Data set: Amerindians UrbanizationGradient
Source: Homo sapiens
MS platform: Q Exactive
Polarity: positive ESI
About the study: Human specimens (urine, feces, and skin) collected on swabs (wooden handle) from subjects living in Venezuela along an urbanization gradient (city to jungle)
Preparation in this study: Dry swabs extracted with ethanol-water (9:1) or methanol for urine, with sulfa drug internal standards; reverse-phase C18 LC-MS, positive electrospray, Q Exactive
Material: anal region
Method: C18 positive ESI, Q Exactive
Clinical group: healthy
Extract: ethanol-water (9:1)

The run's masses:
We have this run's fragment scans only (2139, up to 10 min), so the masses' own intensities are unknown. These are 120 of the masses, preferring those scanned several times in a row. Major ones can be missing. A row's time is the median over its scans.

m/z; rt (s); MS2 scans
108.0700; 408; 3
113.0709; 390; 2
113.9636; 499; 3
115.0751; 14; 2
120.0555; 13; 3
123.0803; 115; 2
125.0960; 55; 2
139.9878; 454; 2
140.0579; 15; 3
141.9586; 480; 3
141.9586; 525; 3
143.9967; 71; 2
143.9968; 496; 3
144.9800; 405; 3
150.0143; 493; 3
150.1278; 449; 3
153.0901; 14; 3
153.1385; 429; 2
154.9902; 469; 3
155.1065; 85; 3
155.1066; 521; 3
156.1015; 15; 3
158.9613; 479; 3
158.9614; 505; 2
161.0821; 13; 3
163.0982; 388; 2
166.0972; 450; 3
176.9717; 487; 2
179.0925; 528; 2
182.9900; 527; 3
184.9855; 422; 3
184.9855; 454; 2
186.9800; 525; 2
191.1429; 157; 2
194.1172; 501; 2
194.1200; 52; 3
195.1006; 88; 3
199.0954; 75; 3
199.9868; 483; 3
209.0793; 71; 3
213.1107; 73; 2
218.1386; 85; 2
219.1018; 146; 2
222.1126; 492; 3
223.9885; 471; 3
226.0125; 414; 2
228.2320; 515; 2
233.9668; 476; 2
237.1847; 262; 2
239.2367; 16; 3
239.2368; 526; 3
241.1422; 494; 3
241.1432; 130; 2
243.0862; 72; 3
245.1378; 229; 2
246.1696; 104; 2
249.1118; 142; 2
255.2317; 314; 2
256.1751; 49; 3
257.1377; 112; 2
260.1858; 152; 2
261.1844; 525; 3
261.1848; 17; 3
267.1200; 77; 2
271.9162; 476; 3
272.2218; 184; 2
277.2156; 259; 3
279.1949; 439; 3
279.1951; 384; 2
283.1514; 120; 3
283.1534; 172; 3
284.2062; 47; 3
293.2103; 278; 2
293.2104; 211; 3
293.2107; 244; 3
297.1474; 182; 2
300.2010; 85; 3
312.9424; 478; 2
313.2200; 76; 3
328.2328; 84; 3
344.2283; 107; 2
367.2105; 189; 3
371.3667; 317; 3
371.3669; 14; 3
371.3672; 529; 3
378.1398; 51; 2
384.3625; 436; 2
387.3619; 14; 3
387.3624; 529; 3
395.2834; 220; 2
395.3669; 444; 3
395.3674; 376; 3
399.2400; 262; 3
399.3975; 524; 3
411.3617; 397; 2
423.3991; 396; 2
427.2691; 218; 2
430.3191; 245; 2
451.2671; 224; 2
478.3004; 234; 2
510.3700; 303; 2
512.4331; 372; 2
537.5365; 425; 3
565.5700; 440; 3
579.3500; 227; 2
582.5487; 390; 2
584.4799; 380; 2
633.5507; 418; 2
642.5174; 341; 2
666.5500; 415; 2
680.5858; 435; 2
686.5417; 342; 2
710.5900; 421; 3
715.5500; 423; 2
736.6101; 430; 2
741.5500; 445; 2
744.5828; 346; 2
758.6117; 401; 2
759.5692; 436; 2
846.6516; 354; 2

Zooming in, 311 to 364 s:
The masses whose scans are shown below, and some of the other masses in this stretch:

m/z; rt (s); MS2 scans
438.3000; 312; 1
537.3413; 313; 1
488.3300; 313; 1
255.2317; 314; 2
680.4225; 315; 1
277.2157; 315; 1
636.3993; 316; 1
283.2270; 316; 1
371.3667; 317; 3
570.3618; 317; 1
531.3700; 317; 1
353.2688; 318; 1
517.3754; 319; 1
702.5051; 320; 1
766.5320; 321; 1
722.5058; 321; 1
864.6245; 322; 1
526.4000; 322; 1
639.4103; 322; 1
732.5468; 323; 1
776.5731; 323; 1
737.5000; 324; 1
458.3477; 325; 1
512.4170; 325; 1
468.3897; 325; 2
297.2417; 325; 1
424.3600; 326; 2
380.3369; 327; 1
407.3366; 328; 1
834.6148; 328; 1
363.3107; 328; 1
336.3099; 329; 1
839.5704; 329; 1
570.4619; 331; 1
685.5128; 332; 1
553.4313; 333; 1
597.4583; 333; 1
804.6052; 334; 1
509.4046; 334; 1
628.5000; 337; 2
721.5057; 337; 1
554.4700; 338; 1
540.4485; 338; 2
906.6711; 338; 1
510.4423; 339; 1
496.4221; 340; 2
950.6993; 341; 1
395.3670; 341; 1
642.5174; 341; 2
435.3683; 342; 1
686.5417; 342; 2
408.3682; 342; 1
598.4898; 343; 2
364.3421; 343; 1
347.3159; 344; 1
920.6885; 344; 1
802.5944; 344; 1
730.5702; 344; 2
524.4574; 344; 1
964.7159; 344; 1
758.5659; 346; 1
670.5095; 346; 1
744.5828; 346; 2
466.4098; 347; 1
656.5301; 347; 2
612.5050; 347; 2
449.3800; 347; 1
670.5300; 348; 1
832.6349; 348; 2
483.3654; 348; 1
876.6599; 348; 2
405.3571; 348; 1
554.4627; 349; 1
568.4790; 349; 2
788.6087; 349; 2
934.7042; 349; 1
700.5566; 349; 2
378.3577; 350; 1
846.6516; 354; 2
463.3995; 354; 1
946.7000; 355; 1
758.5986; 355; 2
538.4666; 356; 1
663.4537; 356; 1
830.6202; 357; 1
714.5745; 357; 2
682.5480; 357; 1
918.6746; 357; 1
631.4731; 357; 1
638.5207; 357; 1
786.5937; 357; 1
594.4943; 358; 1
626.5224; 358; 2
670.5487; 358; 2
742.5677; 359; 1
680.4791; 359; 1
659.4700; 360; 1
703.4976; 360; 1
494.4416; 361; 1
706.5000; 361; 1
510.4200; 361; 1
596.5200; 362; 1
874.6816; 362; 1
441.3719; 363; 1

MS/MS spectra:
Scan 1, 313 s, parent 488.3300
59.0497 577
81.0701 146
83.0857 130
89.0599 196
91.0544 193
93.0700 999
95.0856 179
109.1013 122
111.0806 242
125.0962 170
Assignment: Formula candidates: C28H46N3O2S+ 0.29. Small ions: 111.0806 C7H11O+, 109.1013 C8H13+, 95.0856 C7H11+, 93.0700 C7H9+, 91.0544 C7H7+, 89.0599 C4H9O2+, 83.0857 C6H11+, 81.0701 C6H9+, 59.0497 C3H7O+. Often a marker: 91.0544 (benzyl or tropylium), 89.0599 (polyethylene glycol unit); isomers are possible.

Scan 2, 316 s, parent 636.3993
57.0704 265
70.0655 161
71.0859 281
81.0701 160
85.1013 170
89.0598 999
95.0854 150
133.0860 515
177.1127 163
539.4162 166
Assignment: C28H62NO12S+; most likely C28H58O12S as [M+NH4]+. No structure assigned.
Peaks:
  m/z 57.0704 C4H9+
  m/z 71.0859 C5H11+
  m/z 81.0701 C6H9+
  m/z 85.1013 C6H13+
  m/z 89.0598 C4H9O2+
  m/z 95.0854 C7H11+
  m/z 177.1127 C8H17O4+
  m/z 539.4162 C28H59O9+ loss of H3NO3S
Structure candidates for C28H58O12S [M+NH4]+, most likely first:
  CCCCCCCCCCCCOCCOCCOCCOCCOCCOCCOCCOCCOS(=O)(=O)O 0.50
  none of these 0.50

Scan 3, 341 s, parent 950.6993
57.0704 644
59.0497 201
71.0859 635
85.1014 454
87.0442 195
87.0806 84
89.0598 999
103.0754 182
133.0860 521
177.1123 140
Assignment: C47H100NO17+; most likely C47H96O17 as [M+NH4]+. No structure assigned.
Peaks:
  m/z 57.0704 C4H9+
  m/z 59.0497 C3H7O+
  m/z 71.0859 C5H11+
  m/z 85.1014 C6H13+
  m/z 87.0442 C4H7O2+
  m/z 87.0806 C5H11O+
  m/z 89.0598 C4H9O2+
  m/z 103.0754 C5H11O2+
  m/z 177.1123 C8H17O4+
Structure candidates for C47H96O17 [M+NH4]+, most likely first:
  CCCCCCCCCCCCCOCCOCCOCCOCCOCCOCCOCCOCCOCCCOCCCOCCOCCOCCOCCOCCOCCO 0.06
  CCCCCCCCCCCCOCC(C)OCC(C)OCC(C)OCCOCCOCCOCCOCCOCCOCCOCCOCCOCCOCCOCCOCCO (in silico) 0.04
  none of these 0.90

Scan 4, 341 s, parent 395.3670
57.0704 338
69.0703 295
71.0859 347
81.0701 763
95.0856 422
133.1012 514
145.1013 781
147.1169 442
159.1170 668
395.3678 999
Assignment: C29H47+; most likely C29H50O2 as [M+H-2H2O]+. No structure assigned. Class: Steroids and steroid derivatives.
Peaks:
  m/z 57.0704 C4H9+
  m/z 69.0703 C5H9+
  m/z 71.0859 C5H11+
  m/z 81.0701 C6H9+
  m/z 95.0856 C7H11+
  m/z 145.1013 C11H13+
  m/z 147.1169 C11H15+
  m/z 159.1170 C12H15+
  m/z 395.3678 precursor

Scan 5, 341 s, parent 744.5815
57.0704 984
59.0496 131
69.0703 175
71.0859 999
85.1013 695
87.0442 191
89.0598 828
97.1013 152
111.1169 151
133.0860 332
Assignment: Best ion formula, uncertain: C38H82NO12+.
Peaks:
  m/z 57.0704 C4H9+
  m/z 59.0496 C3H7O+
  m/z 69.0703 C5H9+
  m/z 71.0859 C5H11+
  m/z 85.1013 C6H13+
  m/z 87.0442 C4H7O2+
  m/z 89.0598 C4H9O2+
  m/z 97.1013 C7H13+
  m/z 111.1169 C8H15+
Structure candidates for C38H78O12 [M+NH4]+, most likely first:
  CCCCCCCCCCCCCOCCOCCOCCOCCOCCOCCOCCOCCOCCOCCOCCOC(C)C 0.10
  none of these 0.90

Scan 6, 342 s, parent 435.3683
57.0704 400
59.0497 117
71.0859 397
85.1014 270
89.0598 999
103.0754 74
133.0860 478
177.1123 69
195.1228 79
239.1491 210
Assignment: Tentatively CCCCCCCCCCCCCCOCCOCCOCCOCCOCCO or a related isomer (C24H50O6, [M+H]+). Class: Organooxygen compounds.
Peaks:
  m/z 57.0704 C4H9+
  m/z 59.0497 C3H7O+
  m/z 71.0859 C5H11+
  m/z 85.1014 C6H13+
  m/z 103.0754 C5H11O2+
  m/z 195.1228 C8H19O5+
  m/z 239.1491 C10H23O6+

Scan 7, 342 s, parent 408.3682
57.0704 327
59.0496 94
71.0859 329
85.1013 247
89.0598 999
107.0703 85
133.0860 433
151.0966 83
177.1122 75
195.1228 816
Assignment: Tentatively 2-[2-[2-(2-tetradecoxyethoxy)ethoxy]ethoxy]ethanol, CCCCCCCCCCCCCCOCCOCCOCCOCCO or a related isomer (C22H46O5, [M+NH4]+). Class: Organooxygen compounds.
Peaks:
  m/z 57.0704 C4H9+
  m/z 59.0496 C3H7O+
  m/z 71.0859 C5H11+
  m/z 85.1013 C6H13+
  m/z 107.0703 C4H11O3+
  m/z 151.0966 C6H15O4+
  m/z 195.1228 C8H19O5+

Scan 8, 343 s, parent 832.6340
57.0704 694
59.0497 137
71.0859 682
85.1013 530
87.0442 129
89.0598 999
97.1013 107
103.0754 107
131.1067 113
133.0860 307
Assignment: Tentatively CCCCCCCCCCCCCCCCOCCOCCOCCOCCOCCOCCOCCOCCOCCOCCOCCOCCOCCO or a related isomer (C42H86O14, [M+NH4]+). Class: Organooxygen compounds.
Peaks:
  m/z 57.0704 C4H9+
  m/z 59.0497 C3H7O+
  m/z 71.0859 C5H11+
  m/z 85.1013 C6H13+
  m/z 87.0442 C4H7O2+
  m/z 89.0598 C4H9O2+
  m/z 97.1013 C7H13+
  m/z 103.0754 C5H11O2+
  m/z 131.1067 C7H15O2+

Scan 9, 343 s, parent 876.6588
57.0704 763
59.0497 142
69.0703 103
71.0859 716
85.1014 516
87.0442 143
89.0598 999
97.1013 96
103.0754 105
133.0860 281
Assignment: Tentatively CCCCCCCCCCCCCCCCOCCOCCOCCOCCOCCOCCOCCOCCOCCOCCOCCOCCOCCOCCO or a related isomer (C44H90O15, [M+NH4]+). Class: Organooxygen compounds.
Peaks:
  m/z 57.0704 C4H9+
  m/z 59.0497 C3H7O+
  m/z 69.0703 C5H9+
  m/z 71.0859 C5H11+
  m/z 85.1014 C6H13+
  m/z 87.0442 C4H7O2+
  m/z 89.0598 C4H9O2+
  m/z 97.1013 C7H13+
  m/z 103.0754 C5H11O2+

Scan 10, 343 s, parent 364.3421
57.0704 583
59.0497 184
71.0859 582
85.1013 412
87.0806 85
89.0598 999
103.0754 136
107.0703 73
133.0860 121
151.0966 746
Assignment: Tentatively 2-[2-(2-tetradecoxyethoxy)ethoxy]ethanol, CCCCCCCCCCCCCCOCCOCCOCCO or a related isomer (C20H42O4, [M+NH4]+). Class: Organooxygen compounds.
Peaks:
  m/z 57.0704 C4H9+
  m/z 59.0497 C3H7O+
  m/z 71.0859 C5H11+
  m/z 85.1013 C6H13+
  m/z 87.0806 C5H11O+
  m/z 103.0754 C5H11O2+
  m/z 107.0703 C4H11O3+
  m/z 151.0966 C6H15O4+

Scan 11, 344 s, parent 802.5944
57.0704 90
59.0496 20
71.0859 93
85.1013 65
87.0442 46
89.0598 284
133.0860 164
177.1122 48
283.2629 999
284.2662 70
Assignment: Small ions: 89.0598 C4H9O2+, 85.1013 C6H13+, 71.0859 C5H11+, 57.0704 C4H9+. Often a marker: 89.0598 (polyethylene glycol unit); isomers are possible.

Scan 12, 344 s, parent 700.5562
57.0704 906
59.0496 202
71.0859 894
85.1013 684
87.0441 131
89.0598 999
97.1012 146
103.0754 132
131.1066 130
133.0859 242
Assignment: C36H78NO11+; most likely C36H74O11 as [M+NH4]+. No structure assigned. Class: Organooxygen compounds.
Peaks:
  m/z 57.0704 C4H9+
  m/z 59.0496 C3H7O+
  m/z 71.0859 C5H11+
  m/z 85.1013 C6H13+
  m/z 87.0441 C4H7O2+
  m/z 89.0598 C4H9O2+
  m/z 97.1012 C7H13+
  m/z 103.0754 C5H11O2+
  m/z 131.1066 C7H15O2+

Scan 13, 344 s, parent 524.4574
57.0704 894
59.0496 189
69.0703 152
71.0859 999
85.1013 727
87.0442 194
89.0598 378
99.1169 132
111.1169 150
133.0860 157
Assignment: Small ions: 111.1169 C8H15+, 99.1169 C7H15+, 89.0598 C4H9O2+, 87.0442 C4H7O2+, 85.1013 C6H13+, 71.0859 C5H11+, 69.0703 C5H9+, 59.0496 C3H7O+, 57.0704 C4H9+. Often a marker: 89.0598 (polyethylene glycol unit); isomers are possible.

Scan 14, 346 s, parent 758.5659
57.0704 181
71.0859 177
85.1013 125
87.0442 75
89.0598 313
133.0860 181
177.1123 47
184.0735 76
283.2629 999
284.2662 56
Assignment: Tentatively CCCCCCCCCCCCCCCC(=O)OCCOCCOCCOCCOCCOCCOCCOCCOCCOCCOCCO or a related isomer (C38H76O13, [M+NH4]+).
Peaks:
  m/z 57.0704 C4H9+
  m/z 71.0859 C5H11+
  m/z 85.1013 C6H13+
  m/z 87.0442 C4H7O2+
  m/z 89.0598 C4H9O2+
  m/z 177.1123 C8H17O4+
  m/z 283.2629 C18H35O2+

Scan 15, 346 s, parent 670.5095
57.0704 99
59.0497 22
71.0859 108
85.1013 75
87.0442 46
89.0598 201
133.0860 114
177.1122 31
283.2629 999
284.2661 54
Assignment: [M+NH4]+ of C34H68O11; probably CCCCCCCCCCCCCCCC(=O)OCCOCCOCCOCCOCCOCCOCCOCCOCCO or a near isomer. Class: Fatty Acyls.
Peaks:
  m/z 57.0704 C4H9+
  m/z 71.0859 C5H11+
  m/z 85.1013 C6H13+
  m/z 87.0442 C4H7O2+
  m/z 89.0598 C4H9O2+
  m/z 283.2629 C18H35O2+

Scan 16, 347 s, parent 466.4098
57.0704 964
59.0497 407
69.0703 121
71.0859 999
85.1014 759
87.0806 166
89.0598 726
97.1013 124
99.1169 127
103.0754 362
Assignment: Tentatively CCCCCCCCCCCCCCCOCCOCCOCCOCCOCCO or a related isomer (C25H52O6, [M+NH4]+). Class: Organooxygen compounds.
Peaks:
  m/z 57.0704 C4H9+
  m/z 59.0497 C3H7O+
  m/z 69.0703 C5H9+
  m/z 71.0859 C5H11+
  m/z 85.1014 C6H13+
  m/z 87.0806 C5H11O+
  m/z 97.1013 C7H13+
  m/z 99.1169 C7H15+
  m/z 103.0754 C5H11O2+
Structure candidates for C25H52O6 [M+NH4]+, most likely first:
  CCCCCCCCCCCCCCCOCCOCCOCCOCCOCCO 0.13
  CCCCCCCCCCCCCOCC(C)OCC(C)OCCOCCOCCO 0.05
  none of these 0.82

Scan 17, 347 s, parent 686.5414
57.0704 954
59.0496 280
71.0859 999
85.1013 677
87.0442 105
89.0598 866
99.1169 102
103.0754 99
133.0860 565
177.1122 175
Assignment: Tentatively CCCCCCCCCCCCCCCOCCOCCOCCOCCOCCOCCOCCOCCOCCOCCO or a related isomer (C35H72O11, [M+NH4]+). Class: Organooxygen compounds.
Peaks:
  m/z 57.0704 C4H9+
  m/z 59.0496 C3H7O+
  m/z 71.0859 C5H11+
  m/z 85.1013 C6H13+
  m/z 87.0442 C4H7O2+
  m/z 89.0598 C4H9O2+
  m/z 99.1169 C7H15+
  m/z 103.0754 C5H11O2+
  m/z 177.1122 C8H17O4+
Structure candidates for C35H72O11 [M+NH4]+, most likely first:
  CCCCCCCCCCCCCCCOCCOCCOCCOCCOCCOCCOCCOCCOCCOCCO 0.40
  none of these 0.60

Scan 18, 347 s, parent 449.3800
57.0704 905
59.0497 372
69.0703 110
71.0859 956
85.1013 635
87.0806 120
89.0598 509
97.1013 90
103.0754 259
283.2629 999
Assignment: Small ions: 103.0754 C5H11O2+, 97.1013 C7H13+, 89.0598 C4H9O2+, 87.0806 C5H11O+, 85.1013 C6H13+, 71.0859 C5H11+, 69.0703 C5H9+, 59.0497 C3H7O+, 57.0704 C4H9+. Often a marker: 89.0598 (polyethylene glycol unit); isomers are possible.

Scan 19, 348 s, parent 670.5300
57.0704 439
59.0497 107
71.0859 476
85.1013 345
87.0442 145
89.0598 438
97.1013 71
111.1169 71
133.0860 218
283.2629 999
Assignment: Small ions: 111.1169 C8H15+, 97.1013 C7H13+, 89.0598 C4H9O2+, 87.0442 C4H7O2+, 85.1013 C6H13+, 71.0859 C5H11+, 59.0497 C3H7O+, 57.0704 C4H9+. Often a marker: 89.0598 (polyethylene glycol unit); isomers are possible.

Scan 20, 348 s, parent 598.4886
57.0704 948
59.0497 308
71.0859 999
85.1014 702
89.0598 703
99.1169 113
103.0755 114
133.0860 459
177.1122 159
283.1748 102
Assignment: Tentatively CCCCCCCCCCCCCCCOCCOCCOCCOCCOCCOCCOCCOCCO or a related isomer (C31H64O9, [M+NH4]+). Class: Organooxygen compounds.
Peaks:
  m/z 57.0704 C4H9+
  m/z 59.0497 C3H7O+
  m/z 71.0859 C5H11+
  m/z 85.1014 C6H13+
  m/z 99.1169 C7H15+
  m/z 103.0755 C5H11O2+
  m/z 283.1748 C12H27O7+

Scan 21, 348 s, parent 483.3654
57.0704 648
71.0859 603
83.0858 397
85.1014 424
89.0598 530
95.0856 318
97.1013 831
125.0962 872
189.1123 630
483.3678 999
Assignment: Best ion formula, uncertain: C28H51O6+. Possibly formed in the source.
Peaks:
  m/z 57.0704 C4H9+
  m/z 71.0859 C5H11+
  m/z 83.0858 C6H11+
  m/z 85.1014 C6H13+
  m/z 95.0856 C7H11+
  m/z 97.1013 C7H13+
  m/z 189.1123 C9H17O4+
  m/z 483.3678 precursor

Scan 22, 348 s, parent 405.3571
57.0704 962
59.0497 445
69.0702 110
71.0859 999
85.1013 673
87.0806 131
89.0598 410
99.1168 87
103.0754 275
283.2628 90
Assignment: C23H49O5+; most likely C23H48O5 as [M+H]+. No structure assigned.
Peaks:
  m/z 57.0704 C4H9+
  m/z 59.0497 C3H7O+
  m/z 69.0702 C5H9+
  m/z 71.0859 C5H11+
  m/z 85.1013 C6H13+
  m/z 87.0806 C5H11O+
  m/z 99.1168 C7H15+
  m/z 103.0754 C5H11O2+

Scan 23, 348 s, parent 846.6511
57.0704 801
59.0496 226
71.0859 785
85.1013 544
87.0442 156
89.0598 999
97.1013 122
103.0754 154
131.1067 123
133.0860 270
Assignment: C43H92NO14+; most likely C43H88O14 as [M+NH4]+. No structure assigned. Class: Organooxygen compounds.
Peaks:
  m/z 57.0704 C4H9+
  m/z 59.0496 C3H7O+
  m/z 71.0859 C5H11+
  m/z 85.1013 C6H13+
  m/z 87.0442 C4H7O2+
  m/z 89.0598 C4H9O2+
  m/z 97.1013 C7H13+
  m/z 103.0754 C5H11O2+
  m/z 131.1067 C7H15O2+

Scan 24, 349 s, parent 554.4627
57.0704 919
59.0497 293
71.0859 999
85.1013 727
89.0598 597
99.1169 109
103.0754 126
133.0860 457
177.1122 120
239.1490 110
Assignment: Tentatively CCCCCCCCCCCCCCCOCCOCCOCCOCCOCCOCCOCCO or a related isomer (C29H60O8, [M+NH4]+). Class: Organooxygen compounds.
Peaks:
  m/z 57.0704 C4H9+
  m/z 59.0497 C3H7O+
  m/z 71.0859 C5H11+
  m/z 85.1013 C6H13+
  m/z 99.1169 C7H15+
  m/z 103.0754 C5H11O2+
  m/z 239.1490 C10H23O6+

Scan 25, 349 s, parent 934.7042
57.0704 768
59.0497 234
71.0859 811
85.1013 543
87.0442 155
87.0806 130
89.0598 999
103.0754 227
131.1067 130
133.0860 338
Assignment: C47H100NO16+; most likely C47H96O16 as [M+NH4]+. No structure assigned. Class: Organooxygen compounds.
Peaks:
  m/z 57.0704 C4H9+
  m/z 59.0497 C3H7O+
  m/z 71.0859 C5H11+
  m/z 85.1013 C6H13+
  m/z 87.0442 C4H7O2+
  m/z 87.0806 C5H11O+
  m/z 89.0598 C4H9O2+
  m/z 103.0754 C5H11O2+
  m/z 131.1067 C7H15O2+

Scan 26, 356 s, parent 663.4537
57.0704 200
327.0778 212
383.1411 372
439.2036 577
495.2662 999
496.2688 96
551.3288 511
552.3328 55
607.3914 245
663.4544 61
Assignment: C42H63O4P, seen as [M+H]+. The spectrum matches Tris(2,4-di-tert-butylphenyl)phosphate, CC(C)(C)c1ccc(OP(=O)(Oc2ccc(C(C)(C)C)cc2C(C)(C)C)Oc2ccc(C(C)(C)C)cc2C(C)(C)C)c(C(C)(C)C)c1 (MSI level 2). Class: Organic acids and derivatives / Organic phosphoric acids and derivatives.
Peaks:
  m/z 327.0778 C18H16O4P+
  m/z 383.1411 C22H24O4P+
  m/z 439.2036 C26H32O4P+
  m/z 495.2662 C30H40O4P+
  m/z 551.3288 C34H48O4P+
  m/z 607.3914 C38H56O4P+ loss of C4H8
  m/z 663.4544 precursor

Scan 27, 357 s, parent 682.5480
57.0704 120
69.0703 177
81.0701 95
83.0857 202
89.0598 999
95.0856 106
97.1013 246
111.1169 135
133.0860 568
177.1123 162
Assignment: Tentatively CCCCCCCCC=CCCCCCCCCOCCOCCOCCOCCOCCOCCOCCOCCOCCO or a related isomer (C36H72O10, [M+NH4]+). Class: Organooxygen compounds.
Peaks:
  m/z 57.0704 C4H9+
  m/z 69.0703 C5H9+
  m/z 81.0701 C6H9+
  m/z 83.0857 C6H11+
  m/z 95.0856 C7H11+
  m/z 97.1013 C7H13+
  m/z 111.1169 C8H15+

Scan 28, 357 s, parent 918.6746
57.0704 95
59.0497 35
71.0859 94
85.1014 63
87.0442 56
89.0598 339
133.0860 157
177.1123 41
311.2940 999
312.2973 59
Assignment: Tentatively CCCCCCCCCCCCCCCCCC(=O)OCCOCCOCCOCCOCCOCCOCCOCCOCCOCCOCCOCCOCCOCCO or a related isomer (C46H92O16, [M+NH4]+). Class: Fatty Acyls.
Peaks:
  m/z 57.0704 C4H9+
  m/z 71.0859 C5H11+
  m/z 85.1014 C6H13+
  m/z 87.0442 C4H7O2+
  m/z 89.0598 C4H9O2+
  m/z 177.1123 C8H17O4+
  m/z 311.2940 C20H39O2+

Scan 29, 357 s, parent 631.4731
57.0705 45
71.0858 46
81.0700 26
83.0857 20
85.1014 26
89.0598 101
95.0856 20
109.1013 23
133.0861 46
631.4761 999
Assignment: Small ions: 109.1013 C8H13+, 95.0856 C7H11+, 89.0598 C4H9O2+, 85.1014 C6H13+, 83.0857 C6H11+, 81.0700 C6H9+, 71.0858 C5H11+, 57.0705 C4H9+. Often a marker: 89.0598 (polyethylene glycol unit); isomers are possible.

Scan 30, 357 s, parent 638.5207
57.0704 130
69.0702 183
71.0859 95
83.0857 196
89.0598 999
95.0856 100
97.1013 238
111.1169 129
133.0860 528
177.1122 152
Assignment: Tentatively CCCCCCCCC=CCCCCCCCCOCCOCCOCCOCCOCCOCCOCCOCCO or a related isomer (C34H68O9, [M+NH4]+). Class: Organooxygen compounds.
Peaks:
  m/z 57.0704 C4H9+
  m/z 69.0702 C5H9+
  m/z 71.0859 C5H11+
  m/z 83.0857 C6H11+
  m/z 95.0856 C7H11+
  m/z 97.1013 C7H13+
  m/z 111.1169 C8H15+

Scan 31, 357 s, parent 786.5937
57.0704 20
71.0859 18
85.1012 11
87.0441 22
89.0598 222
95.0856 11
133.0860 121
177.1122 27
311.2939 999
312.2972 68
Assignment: Tentatively CCCCCCCCCCCCCCCCCC(=O)OCCOCCOCCOCCOCCOCCOCCOCCOCCOCCOCCO or a related isomer (C40H80O13, [M+NH4]+). Class: Fatty Acyls.
Peaks:
  m/z 89.0598 C4H9O2+
  m/z 311.2939 C20H39O2+

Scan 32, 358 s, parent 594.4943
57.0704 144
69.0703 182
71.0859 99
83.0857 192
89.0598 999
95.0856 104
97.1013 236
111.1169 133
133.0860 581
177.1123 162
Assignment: Tentatively CCCCCCCCC=CCCCCCCCCOCCOCCOCCOCCOCCOCCOCCO or a related isomer (C32H64O8, [M+NH4]+). Class: Organooxygen compounds.
Peaks:
  m/z 57.0704 C4H9+
  m/z 69.0703 C5H9+
  m/z 71.0859 C5H11+
  m/z 83.0857 C6H11+
  m/z 95.0856 C7H11+
  m/z 97.1013 C7H13+
  m/z 111.1169 C8H15+

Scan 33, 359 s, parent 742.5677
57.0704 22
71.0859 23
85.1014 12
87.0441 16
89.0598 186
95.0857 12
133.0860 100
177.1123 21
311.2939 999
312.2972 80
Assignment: Tentatively CCCCCCCCCCCCCCCCCC(=O)OCCOCCOCCOCCOCCOCCOCCOCCOCCOCCO or a related isomer (C38H76O12, [M+NH4]+). Class: Fatty Acyls.
Peaks:
  m/z 89.0598 C4H9O2+
  m/z 311.2939 C20H39O2+

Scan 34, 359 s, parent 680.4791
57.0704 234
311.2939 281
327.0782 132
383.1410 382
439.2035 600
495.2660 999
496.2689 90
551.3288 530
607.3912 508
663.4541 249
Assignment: Comes out with scan 26, and together they fit one molecule, C42H63O4P, as [M+H]+ there and [M+NH4]+ here. [M+NH4]+ of C42H63O4P, probably Tris(2,4-di-tert-butylphenyl)phosphate, CC(C)(C)c1ccc(OP(=O)(Oc2ccc(C(C)(C)C)cc2C(C)(C)C)Oc2ccc(C(C)(C)C)cc2C(C)(C)C)c(C(C)(C)C)c1. Class: Organic phosphoric acids and derivatives.
Peaks:
  m/z 57.0704 C4H9+
  m/z 327.0782 C18H16O4P+
  m/z 383.1410 C22H24O4P+
  m/z 439.2035 C26H32O4P+
  m/z 495.2660 C30H40O4P+
  m/z 551.3288 C34H48O4P+
  m/z 607.3912 C38H56O4P+ loss of C4H11N
  m/z 663.4541 C42H64O4P+ loss of NH3
Structure candidates for C42H63O4P [M+NH4]+, most likely first:
  Tris(2,4-di-tert-butylphenyl)phosphate, CC(C)(C)c1ccc(OP(=O)(Oc2ccc(C(C)(C)C)cc2C(C)(C)C)Oc2ccc(C(C)(C)C)cc2C(C)(C)C)c(C(C)(C)C)c1 0.84
  none of these 0.16

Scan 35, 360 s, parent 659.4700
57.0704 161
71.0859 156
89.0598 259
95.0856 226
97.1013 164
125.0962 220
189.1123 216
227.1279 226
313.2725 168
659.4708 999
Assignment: Formula candidates: C36H67O10+ 0.13. Small ions: 97.1013 C7H13+, 95.0856 C7H11+, 89.0598 C4H9O2+, 71.0859 C5H11+, 57.0704 C4H9+. Often a marker: 89.0598 (polyethylene glycol unit); isomers are possible.

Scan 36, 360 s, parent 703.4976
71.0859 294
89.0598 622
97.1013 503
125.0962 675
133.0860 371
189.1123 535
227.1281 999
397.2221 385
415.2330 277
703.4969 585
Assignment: Best ion formula, uncertain: C36H72NaO11+. This ion alone may not settle the call.
Peaks:
  m/z 71.0859 C5H11+
  m/z 89.0598 C4H9O2+
  m/z 97.1013 C7H13+
  m/z 189.1123 C9H17O4+
  m/z 227.1281 C12H19O4+
  m/z 703.4969 precursor

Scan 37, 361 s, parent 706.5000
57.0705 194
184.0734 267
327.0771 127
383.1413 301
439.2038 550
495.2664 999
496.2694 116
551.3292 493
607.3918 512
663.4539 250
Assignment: Small ions: 57.0705 C4H9+.

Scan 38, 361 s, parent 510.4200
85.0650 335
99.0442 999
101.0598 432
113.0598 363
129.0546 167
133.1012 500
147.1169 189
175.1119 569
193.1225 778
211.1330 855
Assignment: Small ions: 147.1169 C11H15+, 129.0546 C6H9O3+, 113.0598 C6H9O2+, 101.0598 C5H9O2+, 99.0442 C5H7O2+, 85.0650 C5H9O+.

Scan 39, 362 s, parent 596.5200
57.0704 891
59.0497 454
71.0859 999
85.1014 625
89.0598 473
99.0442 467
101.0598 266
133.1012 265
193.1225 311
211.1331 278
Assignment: Small ions: 101.0598 C5H9O2+, 99.0442 C5H7O2+, 89.0598 C4H9O2+, 85.1014 C6H13+, 71.0859 C5H11+, 59.0497 C3H7O+, 57.0704 C4H9+. Often a marker: 89.0598 (polyethylene glycol unit); isomers are possible.

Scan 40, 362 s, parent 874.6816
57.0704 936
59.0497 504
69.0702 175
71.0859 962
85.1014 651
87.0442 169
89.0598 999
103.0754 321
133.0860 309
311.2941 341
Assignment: Small ions: 103.0754 C5H11O2+, 89.0598 C4H9O2+, 87.0442 C4H7O2+, 85.1014 C6H13+, 71.0859 C5H11+, 69.0702 C5H9+, 59.0497 C3H7O+, 57.0704 C4H9+. Often a marker: 89.0598 (polyethylene glycol unit); isomers are possible.

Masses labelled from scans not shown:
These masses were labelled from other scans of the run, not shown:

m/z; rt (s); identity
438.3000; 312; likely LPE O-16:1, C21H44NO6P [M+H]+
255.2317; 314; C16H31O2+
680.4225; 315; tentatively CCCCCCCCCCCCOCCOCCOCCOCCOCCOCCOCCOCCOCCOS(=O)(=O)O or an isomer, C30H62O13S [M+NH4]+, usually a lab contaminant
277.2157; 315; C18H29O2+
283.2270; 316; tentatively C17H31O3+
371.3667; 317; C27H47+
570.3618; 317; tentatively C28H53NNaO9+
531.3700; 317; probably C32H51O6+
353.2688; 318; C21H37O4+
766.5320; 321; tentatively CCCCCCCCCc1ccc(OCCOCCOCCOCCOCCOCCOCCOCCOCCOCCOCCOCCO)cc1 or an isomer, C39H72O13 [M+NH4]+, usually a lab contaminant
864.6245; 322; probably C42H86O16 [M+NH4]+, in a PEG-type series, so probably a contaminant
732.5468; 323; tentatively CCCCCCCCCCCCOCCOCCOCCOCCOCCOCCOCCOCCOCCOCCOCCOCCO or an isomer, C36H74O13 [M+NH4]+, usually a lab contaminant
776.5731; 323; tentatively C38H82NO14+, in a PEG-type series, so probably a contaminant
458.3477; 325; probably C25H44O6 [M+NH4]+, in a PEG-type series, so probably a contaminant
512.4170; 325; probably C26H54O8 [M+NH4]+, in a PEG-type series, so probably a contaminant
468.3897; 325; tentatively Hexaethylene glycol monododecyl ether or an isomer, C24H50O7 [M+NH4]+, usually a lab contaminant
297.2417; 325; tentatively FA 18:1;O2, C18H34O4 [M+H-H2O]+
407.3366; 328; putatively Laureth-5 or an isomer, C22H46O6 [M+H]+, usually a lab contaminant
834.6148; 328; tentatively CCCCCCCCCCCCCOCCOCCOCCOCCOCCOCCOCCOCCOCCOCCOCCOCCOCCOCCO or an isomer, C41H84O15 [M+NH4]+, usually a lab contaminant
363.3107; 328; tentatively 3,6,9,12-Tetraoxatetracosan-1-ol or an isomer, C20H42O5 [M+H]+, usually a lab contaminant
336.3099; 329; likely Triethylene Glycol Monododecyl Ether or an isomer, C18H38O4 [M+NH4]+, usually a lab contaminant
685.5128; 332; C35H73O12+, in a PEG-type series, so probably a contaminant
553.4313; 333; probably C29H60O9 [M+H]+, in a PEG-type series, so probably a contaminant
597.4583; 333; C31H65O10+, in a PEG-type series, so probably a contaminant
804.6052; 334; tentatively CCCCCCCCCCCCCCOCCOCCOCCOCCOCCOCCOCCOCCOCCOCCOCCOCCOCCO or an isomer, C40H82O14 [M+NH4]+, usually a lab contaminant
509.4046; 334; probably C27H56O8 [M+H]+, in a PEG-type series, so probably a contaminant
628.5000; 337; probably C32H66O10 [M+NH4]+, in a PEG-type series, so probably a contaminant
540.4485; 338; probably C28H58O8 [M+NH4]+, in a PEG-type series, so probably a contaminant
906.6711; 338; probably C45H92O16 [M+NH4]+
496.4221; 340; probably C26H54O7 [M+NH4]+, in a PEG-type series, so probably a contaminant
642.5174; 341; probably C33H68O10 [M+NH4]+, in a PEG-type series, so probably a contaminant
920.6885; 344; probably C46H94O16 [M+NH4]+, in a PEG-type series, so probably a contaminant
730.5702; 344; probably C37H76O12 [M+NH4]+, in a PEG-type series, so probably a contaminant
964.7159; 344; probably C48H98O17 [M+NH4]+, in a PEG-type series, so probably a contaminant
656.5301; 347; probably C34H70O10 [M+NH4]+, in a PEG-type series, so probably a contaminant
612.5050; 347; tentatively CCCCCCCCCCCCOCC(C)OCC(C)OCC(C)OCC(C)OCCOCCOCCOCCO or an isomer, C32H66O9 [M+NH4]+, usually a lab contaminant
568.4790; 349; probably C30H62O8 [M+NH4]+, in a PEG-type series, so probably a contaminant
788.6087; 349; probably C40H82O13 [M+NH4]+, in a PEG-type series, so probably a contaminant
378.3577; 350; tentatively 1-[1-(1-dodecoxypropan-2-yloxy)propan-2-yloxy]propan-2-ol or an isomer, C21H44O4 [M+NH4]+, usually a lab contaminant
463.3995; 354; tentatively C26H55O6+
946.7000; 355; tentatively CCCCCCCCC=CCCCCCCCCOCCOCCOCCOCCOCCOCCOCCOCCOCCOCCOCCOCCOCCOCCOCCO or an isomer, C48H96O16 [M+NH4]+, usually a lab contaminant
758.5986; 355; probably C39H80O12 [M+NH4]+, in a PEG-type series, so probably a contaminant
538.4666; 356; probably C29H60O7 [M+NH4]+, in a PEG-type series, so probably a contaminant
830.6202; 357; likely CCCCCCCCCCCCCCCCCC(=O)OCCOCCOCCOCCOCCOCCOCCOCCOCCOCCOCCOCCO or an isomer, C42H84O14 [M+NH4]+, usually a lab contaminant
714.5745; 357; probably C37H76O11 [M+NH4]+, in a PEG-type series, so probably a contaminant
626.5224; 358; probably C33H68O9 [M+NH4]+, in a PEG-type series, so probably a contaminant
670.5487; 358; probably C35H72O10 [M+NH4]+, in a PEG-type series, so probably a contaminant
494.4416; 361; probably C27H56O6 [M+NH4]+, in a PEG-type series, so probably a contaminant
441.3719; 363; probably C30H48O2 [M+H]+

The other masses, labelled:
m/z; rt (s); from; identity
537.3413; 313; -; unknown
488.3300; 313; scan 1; unknown
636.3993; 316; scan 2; probably C28H58O12S [M+NH4]+
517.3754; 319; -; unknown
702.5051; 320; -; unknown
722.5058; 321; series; likely a PEG-type polymer or detergent, in a series with steps of C2H4O
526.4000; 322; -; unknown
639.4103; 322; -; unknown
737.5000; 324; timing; probably [M+Na]+ of the molecule that gives 732.5468 (C36H74O13), usually a lab contaminant
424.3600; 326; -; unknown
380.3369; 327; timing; probably [M+NH4]+ of the molecule that gives 363.3107 (tentatively 3,6,9,12-Tetraoxatetracosan-1-ol or an isomer), usually a lab contaminant
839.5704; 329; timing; probably [M+Na]+ of the molecule that gives 834.6148 (C41H84O15), usually a lab contaminant
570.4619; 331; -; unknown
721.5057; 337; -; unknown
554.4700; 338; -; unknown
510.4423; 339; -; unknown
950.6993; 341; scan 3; probably C47H96O17 [M+NH4]+
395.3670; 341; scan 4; probably C29H50O2 [M+H-2H2O]+
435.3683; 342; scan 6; tentatively CCCCCCCCCCCCCCOCCOCCOCCOCCOCCO or an isomer, C24H50O6 [M+H]+, usually a lab contaminant
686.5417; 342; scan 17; tentatively CCCCCCCCCCCCCCCOCCOCCOCCOCCOCCOCCOCCOCCOCCOCCO or an isomer, C35H72O11 [M+NH4]+, usually a lab contaminant
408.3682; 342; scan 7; tentatively 2-[2-[2-(2-tetradecoxyethoxy)ethoxy]ethoxy]ethanol or an isomer, C22H46O5 [M+NH4]+, usually a lab contaminant
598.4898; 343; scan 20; tentatively CCCCCCCCCCCCCCCOCCOCCOCCOCCOCCOCCOCCOCCO or an isomer, C31H64O9 [M+NH4]+, usually a lab contaminant
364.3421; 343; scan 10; tentatively 2-[2-(2-tetradecoxyethoxy)ethoxy]ethanol or an isomer, C20H42O4 [M+NH4]+, usually a lab contaminant
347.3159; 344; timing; probably [M+H]+ of the molecule that gives 364.3421 (tentatively 2-[2-(2-tetradecoxyethoxy)ethoxy]ethanol or an isomer), usually a lab contaminant
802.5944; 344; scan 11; unknown
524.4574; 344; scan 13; unknown
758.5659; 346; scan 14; tentatively CCCCCCCCCCCCCCCC(=O)OCCOCCOCCOCCOCCOCCOCCOCCOCCOCCOCCO or an isomer, C38H76O13 [M+NH4]+, usually a lab contaminant
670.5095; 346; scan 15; likely CCCCCCCCCCCCCCCC(=O)OCCOCCOCCOCCOCCOCCOCCOCCOCCO or an isomer, C34H68O11 [M+NH4]+, usually a lab contaminant
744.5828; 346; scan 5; tentatively C38H82NO12+, in a PEG-type series, so probably a contaminant
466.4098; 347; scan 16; tentatively CCCCCCCCCCCCCCCOCCOCCOCCOCCOCCO or an isomer, C25H52O6 [M+NH4]+, usually a lab contaminant
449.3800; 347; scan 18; unknown
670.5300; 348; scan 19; unknown
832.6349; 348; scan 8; tentatively CCCCCCCCCCCCCCCCOCCOCCOCCOCCOCCOCCOCCOCCOCCOCCOCCOCCOCCO or an isomer, C42H86O14 [M+NH4]+, usually a lab contaminant
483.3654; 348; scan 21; tentatively C28H51O6+
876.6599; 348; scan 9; tentatively CCCCCCCCCCCCCCCCOCCOCCOCCOCCOCCOCCOCCOCCOCCOCCOCCOCCOCCOCCO or an isomer, C44H90O15 [M+NH4]+, usually a lab contaminant
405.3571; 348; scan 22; probably C23H48O5 [M+H]+
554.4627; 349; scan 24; tentatively CCCCCCCCCCCCCCCOCCOCCOCCOCCOCCOCCOCCO or an isomer, C29H60O8 [M+NH4]+, usually a lab contaminant
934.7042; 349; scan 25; probably C47H96O16 [M+NH4]+, in a PEG-type series, so probably a contaminant
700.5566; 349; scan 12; probably C36H74O11 [M+NH4]+, in a PEG-type series, so probably a contaminant
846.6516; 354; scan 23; probably C43H88O14 [M+NH4]+, in a PEG-type series, so probably a contaminant
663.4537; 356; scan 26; putatively Tris(2,4-di-tert-butylphenyl)phosphate, C42H63O4P [M+H]+, usually a lab contaminant
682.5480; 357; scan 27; tentatively CCCCCCCCC=CCCCCCCCCOCCOCCOCCOCCOCCOCCOCCOCCOCCO or an isomer, C36H72O10 [M+NH4]+, usually a lab contaminant
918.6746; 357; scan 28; tentatively CCCCCCCCCCCCCCCCCC(=O)OCCOCCOCCOCCOCCOCCOCCOCCOCCOCCOCCOCCOCCOCCO or an isomer, C46H92O16 [M+NH4]+, usually a lab contaminant
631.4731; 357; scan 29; unknown
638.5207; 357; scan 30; tentatively CCCCCCCCC=CCCCCCCCCOCCOCCOCCOCCOCCOCCOCCOCCO or an isomer, C34H68O9 [M+NH4]+, usually a lab contaminant
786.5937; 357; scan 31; tentatively CCCCCCCCCCCCCCCCCC(=O)OCCOCCOCCOCCOCCOCCOCCOCCOCCOCCOCCO or an isomer, C40H80O13 [M+NH4]+, usually a lab contaminant
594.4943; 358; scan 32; tentatively CCCCCCCCC=CCCCCCCCCOCCOCCOCCOCCOCCOCCOCCO or an isomer, C32H64O8 [M+NH4]+, usually a lab contaminant
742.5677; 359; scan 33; tentatively CCCCCCCCCCCCCCCCCC(=O)OCCOCCOCCOCCOCCOCCOCCOCCOCCOCCO or an isomer, C38H76O12 [M+NH4]+, usually a lab contaminant
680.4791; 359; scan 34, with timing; probably [M+NH4]+ of the molecule that gives 663.4537 (putatively Tris(2,4-di-tert-butylphenyl)phosphate), usually a lab contaminant
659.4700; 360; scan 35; unknown
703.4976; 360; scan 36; tentatively C36H72NaO11+
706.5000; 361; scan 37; unknown
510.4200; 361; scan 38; unknown
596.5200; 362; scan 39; unknown
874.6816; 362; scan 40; unknown

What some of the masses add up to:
- At 323 s, 2 masses probably come from one molecule, tentatively CCCCCCCCCCCCOCCOCCOCCOCCOCCOCCOCCOCCOCCOCCOCCOCCO or an isomer (C36H74O13), usually a lab contaminant: 732.5468 [M+NH4]+ and 737.5000 [M+Na]+.
- At 328 s, 2 masses probably come from one molecule, tentatively CCCCCCCCCCCCCOCCOCCOCCOCCOCCOCCOCCOCCOCCOCCOCCOCCOCCOCCO or an isomer (C41H84O15), usually a lab contaminant: 834.6148 [M+NH4]+ and 839.5704 [M+Na]+.
- At 328 s, 2 masses probably come from one molecule, tentatively 3,6,9,12-Tetraoxatetracosan-1-ol or an isomer (C20H42O5), usually a lab contaminant: 363.3107 [M+H]+ and 380.3369 [M+NH4]+.
- At 343 s, 2 masses probably come from one molecule, tentatively 2-[2-(2-tetradecoxyethoxy)ethoxy]ethanol or an isomer (C20H42O4), usually a lab contaminant: 364.3421 [M+NH4]+ and 347.3159 [M+H]+.
- At 356 s, 2 masses probably come from one molecule, putatively Tris(2,4-di-tert-butylphenyl)phosphate (C42H63O4P), usually a lab contaminant: 663.4537 [M+H]+ and 680.4791 [M+NH4]+.